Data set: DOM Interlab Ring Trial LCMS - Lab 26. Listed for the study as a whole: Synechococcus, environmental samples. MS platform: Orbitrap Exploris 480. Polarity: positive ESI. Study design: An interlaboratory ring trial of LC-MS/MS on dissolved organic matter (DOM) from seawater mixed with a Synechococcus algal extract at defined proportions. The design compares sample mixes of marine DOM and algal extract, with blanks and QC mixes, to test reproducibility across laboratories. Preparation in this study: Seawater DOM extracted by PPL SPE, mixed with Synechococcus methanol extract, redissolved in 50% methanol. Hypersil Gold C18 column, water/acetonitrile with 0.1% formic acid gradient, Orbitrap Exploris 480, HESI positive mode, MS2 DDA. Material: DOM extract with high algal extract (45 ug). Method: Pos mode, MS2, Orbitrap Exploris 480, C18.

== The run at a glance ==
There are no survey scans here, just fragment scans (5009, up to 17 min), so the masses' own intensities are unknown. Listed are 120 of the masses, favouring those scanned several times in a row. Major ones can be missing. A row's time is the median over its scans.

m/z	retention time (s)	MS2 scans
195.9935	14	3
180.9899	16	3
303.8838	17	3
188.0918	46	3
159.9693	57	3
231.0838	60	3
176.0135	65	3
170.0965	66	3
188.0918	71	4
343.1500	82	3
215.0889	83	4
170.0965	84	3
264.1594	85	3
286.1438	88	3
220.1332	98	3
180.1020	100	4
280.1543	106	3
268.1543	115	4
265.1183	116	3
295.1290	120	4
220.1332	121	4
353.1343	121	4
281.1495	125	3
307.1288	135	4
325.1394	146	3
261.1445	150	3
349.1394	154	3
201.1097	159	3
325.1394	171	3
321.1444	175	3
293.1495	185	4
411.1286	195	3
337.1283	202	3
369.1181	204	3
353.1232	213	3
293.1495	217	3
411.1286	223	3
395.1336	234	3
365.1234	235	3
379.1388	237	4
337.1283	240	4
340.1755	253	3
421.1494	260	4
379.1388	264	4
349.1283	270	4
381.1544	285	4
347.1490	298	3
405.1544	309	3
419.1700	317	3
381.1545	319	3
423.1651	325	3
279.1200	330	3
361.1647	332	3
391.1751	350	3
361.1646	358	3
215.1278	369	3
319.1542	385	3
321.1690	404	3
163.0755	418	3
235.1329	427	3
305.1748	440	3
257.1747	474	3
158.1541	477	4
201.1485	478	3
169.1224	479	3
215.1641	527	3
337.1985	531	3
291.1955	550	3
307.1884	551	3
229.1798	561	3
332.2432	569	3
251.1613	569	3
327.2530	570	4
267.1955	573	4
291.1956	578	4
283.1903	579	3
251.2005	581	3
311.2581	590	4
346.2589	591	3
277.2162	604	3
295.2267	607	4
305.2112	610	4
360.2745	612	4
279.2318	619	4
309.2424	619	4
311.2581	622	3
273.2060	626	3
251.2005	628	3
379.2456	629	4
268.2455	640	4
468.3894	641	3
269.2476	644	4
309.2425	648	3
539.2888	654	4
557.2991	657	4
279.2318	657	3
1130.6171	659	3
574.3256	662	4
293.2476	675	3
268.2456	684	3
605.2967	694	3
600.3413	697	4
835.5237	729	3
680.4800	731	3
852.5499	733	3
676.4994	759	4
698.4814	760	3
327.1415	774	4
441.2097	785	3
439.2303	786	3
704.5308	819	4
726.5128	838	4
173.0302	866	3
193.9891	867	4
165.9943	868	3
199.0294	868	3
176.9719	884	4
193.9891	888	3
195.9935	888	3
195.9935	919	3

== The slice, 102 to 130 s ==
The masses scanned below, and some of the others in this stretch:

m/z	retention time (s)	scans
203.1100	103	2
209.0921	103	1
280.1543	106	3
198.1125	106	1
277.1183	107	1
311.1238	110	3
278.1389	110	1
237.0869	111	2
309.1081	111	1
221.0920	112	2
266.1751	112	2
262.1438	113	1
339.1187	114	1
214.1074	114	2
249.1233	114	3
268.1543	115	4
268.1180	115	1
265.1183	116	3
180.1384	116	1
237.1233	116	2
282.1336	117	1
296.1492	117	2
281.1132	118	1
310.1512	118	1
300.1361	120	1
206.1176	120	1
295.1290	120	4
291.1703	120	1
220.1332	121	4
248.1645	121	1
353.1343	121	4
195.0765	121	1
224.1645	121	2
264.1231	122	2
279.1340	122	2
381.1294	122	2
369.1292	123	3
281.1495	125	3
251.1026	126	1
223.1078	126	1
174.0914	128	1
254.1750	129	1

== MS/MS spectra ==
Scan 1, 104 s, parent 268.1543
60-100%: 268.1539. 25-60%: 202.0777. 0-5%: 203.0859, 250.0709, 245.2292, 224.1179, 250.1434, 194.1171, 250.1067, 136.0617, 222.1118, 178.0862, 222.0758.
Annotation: Tentative composition C14H22NO4+. Another ion of the same compound would help confirm this.

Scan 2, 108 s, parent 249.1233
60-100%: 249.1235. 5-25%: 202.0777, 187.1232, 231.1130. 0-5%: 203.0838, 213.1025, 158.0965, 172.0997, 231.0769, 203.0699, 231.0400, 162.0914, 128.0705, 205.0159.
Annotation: Tentative composition C13H17N2O3+. A better scan would help confirm this. (p = 0.79).
Peaks: 128.0705 C6H10NO2+ | 158.0965 C11H12N+ | 162.0914 C10H12NO+ | 187.1232 C12H15N2+ | 213.1025 C13H13N2O+ | 231.1130 C13H15N2O2+ | 249.1235 C13H17N2O3+ precursor

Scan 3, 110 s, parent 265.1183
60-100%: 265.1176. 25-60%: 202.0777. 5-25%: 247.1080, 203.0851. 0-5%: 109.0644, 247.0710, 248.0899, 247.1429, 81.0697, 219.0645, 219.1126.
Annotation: Tentative composition C13H17N2O4+. The call may need more than this one scan.

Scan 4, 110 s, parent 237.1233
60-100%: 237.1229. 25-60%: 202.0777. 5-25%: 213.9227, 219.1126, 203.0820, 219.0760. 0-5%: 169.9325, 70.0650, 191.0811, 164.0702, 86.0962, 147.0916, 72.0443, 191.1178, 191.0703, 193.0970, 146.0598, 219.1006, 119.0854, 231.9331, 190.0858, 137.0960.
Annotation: Likely formula C12H16N2O3 ([M+H]+, ion C12H17N2O3+).

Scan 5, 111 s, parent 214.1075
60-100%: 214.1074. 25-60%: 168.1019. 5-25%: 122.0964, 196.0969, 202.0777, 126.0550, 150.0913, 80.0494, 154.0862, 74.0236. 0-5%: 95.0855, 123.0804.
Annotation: Neutral formula C10H15NO4 ([M+H]+); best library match kainic acid, SMILES C=C(C)C1CNC(C(=O)O)C1CC(=O)O. (Organic acids and derivatives / Carboxylic acids and derivatives).
Peaks: 74.0236 C2H4NO2+ | 80.0494 C5H6N+ | 95.0855 C7H11+ | 122.0964 C8H12N+ | 126.0550 C6H8NO2+ | 150.0913 C9H12NO+ | 154.0862 C8H12NO2+ from *C1C(C(=C)C)CNC1C(=O)O | 168.1019 C9H14NO2+ | 196.0969 C10H14NO3+ | 214.1074 C10H16NO4+ precursor

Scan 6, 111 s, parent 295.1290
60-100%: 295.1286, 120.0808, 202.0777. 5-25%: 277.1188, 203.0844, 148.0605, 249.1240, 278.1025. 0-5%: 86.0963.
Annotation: Losses from the precursor: H2O to 277.1188. Fragments with one fitting formula: 148.0605 C5H10NO4+, 120.0808 C8H10N+, 86.0963 C5H12N+. No formula scored well. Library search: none.

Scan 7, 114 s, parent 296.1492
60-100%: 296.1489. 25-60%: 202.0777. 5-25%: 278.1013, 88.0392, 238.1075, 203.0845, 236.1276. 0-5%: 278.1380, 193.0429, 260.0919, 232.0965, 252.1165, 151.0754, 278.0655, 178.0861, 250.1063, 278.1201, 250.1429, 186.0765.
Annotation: Composition C15H22NO5+; not identified further. A better scan would help confirm this.

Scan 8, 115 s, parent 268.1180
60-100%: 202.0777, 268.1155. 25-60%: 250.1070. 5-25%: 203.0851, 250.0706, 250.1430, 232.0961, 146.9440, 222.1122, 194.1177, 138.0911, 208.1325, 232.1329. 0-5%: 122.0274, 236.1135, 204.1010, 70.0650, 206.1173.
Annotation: Losses from the precursor: H2O to 250.1070. Fragments with one fitting formula: 138.0911 C8H12NO+. No formula scored well. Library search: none.

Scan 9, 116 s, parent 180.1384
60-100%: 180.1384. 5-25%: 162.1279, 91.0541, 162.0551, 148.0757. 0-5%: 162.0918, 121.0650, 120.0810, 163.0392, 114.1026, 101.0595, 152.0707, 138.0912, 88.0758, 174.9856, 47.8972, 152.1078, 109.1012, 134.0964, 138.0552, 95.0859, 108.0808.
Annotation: Composition C11H18NO+; not identified further. (p = 0.91).
Peaks: 88.0758 C4H10NO+ | 91.0541 C7H7+ | 95.0859 C7H11+ | 108.0808 C7H10N+ | 109.1012 C8H13+ | 120.0810 C8H10N+ | 121.0650 C8H9O+ | 134.0964 C9H12N+ | 138.0912 C8H12NO+ | 152.1078 C9H14NO+ | 162.1279 C11H16N+ | 180.1384 C11H18NO+ precursor

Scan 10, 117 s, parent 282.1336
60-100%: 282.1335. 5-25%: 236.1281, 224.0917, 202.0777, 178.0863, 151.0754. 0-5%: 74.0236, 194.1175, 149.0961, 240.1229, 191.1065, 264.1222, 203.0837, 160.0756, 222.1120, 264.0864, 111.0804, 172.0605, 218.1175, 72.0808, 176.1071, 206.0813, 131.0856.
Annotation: Likely formula C14H19NO5 ([M+H]+, ion C14H20NO5+). (p = 0.97).
Peaks: 72.0808 C4H10N+ | 74.0236 C2H4NO2+ | 111.0804 C7H11O+ | 131.0856 C10H11+ | 149.0961 C10H13O+ | 151.0754 C9H11O2+ | 160.0756 C10H10NO+ | 172.0605 C7H10NO4+ | 176.1071 C11H14NO+ | 178.0863 C10H12NO2+ | 191.1065 C12H15O2+ | 194.1175 C11H16NO2+ | 206.0813 C11H12NO3+ | 218.1175 C13H16NO2+ | 222.1120 C12H16NO3+ | 224.0917 C11H14NO4+ | 236.1281 C13H18NO3+ | 240.1229 C12H18NO4+ | 264.1222 C14H18NO4+ | 282.1335 C14H20NO5+ precursor

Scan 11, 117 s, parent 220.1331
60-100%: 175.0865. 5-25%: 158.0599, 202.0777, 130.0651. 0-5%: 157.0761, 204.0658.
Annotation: Composition C13H18NO2+; not identified further. A better scan would help confirm this. Much of the strong signal is not assigned to this ion.

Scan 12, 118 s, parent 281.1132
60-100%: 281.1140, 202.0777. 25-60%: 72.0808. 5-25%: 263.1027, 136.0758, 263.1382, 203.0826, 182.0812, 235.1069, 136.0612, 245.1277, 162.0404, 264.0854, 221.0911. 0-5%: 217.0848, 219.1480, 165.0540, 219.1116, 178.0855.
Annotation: Likely formula C13H16N2O5 ([M+H]+, ion C13H17N2O5+).

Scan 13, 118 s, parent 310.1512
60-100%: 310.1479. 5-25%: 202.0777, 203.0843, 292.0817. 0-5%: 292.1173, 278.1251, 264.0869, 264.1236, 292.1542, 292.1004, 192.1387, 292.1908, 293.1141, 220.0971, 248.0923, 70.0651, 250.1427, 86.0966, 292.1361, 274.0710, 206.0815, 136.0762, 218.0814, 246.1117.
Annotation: Losses from the precursor: CH4O to 278.1251. Fragments with one fitting formula: 70.0651 C4H8N+. No formula scored well. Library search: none.

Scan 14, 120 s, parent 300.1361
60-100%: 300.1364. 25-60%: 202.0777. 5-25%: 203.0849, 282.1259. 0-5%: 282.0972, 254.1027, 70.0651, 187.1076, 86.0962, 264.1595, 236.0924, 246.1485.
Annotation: Losses from the precursor: H2O to 282.1259. Tentative formulas, best first: C14H23NO4P+, score 0.92. The first would be C14H22NO4P as [M+H]+. Under C14H23NO4P+: peaks explained: 282.1259 C14H21NO3P+, 86.0962 C5H12N+, 70.0651 C4H8N+. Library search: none.

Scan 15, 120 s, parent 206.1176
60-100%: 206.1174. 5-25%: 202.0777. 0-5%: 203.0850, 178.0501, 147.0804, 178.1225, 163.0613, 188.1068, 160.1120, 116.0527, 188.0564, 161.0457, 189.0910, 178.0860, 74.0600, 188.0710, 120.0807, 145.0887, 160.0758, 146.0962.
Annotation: Tentative composition C12H16NO2+. The call may need more than this one scan.

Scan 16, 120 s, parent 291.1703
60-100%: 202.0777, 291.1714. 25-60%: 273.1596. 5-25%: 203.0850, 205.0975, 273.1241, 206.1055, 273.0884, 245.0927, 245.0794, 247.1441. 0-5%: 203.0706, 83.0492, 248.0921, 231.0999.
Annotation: Losses from the precursor: H2O to 273.1596. Tentative formulas, best first: C16H23N2O3+, score 0.81. The first would be C16H22N2O3 as [M+H]+. Under C16H23N2O3+: fragments: 273.1596 C16H21N2O2+, 247.1441 C14H19N2O2+, 205.0975 C11H13N2O2+, 83.0492 C5H7O+. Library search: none.

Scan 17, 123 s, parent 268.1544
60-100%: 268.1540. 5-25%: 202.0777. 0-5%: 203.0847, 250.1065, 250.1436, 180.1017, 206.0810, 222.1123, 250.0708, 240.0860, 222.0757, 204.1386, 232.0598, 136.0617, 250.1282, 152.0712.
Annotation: Tentative composition C14H22NO4+. Another ion of the same compound would help confirm this.

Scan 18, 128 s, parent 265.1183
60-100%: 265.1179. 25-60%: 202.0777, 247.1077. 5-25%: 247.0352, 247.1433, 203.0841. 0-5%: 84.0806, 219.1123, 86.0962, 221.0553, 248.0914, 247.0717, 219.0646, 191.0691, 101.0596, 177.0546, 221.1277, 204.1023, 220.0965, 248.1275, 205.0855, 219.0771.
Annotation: Tentative composition C13H17N2O4+.

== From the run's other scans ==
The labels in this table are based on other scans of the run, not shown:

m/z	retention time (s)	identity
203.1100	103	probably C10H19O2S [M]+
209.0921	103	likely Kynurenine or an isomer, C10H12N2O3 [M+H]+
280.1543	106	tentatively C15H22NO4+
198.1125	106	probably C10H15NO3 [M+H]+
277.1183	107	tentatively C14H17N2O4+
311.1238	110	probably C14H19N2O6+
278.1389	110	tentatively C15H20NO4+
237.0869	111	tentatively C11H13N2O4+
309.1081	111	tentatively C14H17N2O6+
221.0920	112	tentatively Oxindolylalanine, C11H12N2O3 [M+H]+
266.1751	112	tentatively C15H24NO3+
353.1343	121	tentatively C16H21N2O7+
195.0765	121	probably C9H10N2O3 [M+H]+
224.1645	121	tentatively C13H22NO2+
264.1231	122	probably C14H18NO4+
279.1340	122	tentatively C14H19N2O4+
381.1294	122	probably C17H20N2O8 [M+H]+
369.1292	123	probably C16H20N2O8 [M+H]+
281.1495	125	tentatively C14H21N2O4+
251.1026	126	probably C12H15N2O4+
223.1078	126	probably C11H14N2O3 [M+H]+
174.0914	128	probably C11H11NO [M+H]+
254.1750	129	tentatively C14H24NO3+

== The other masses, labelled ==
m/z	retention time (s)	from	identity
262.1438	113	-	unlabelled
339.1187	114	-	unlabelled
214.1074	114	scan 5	putatively kainic acid, C10H15NO4 [M+H]+
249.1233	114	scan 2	tentatively C13H17N2O3+
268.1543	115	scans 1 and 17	tentatively C14H22NO4+
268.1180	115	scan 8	unlabelled
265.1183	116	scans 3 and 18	tentatively C13H17N2O4+
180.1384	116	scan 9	C11H18NO+
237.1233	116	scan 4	probably C12H16N2O3 [M+H]+
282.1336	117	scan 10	probably C14H19NO5 [M+H]+
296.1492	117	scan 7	probably C15H22NO5+
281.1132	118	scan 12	probably C13H16N2O5 [M+H]+
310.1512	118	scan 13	unlabelled
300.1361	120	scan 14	unlabelled
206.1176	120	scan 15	tentatively C12H16NO2+
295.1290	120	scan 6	unlabelled
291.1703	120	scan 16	unlabelled
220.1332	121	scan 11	probably C13H18NO2+ (the spectrum may be mixed)
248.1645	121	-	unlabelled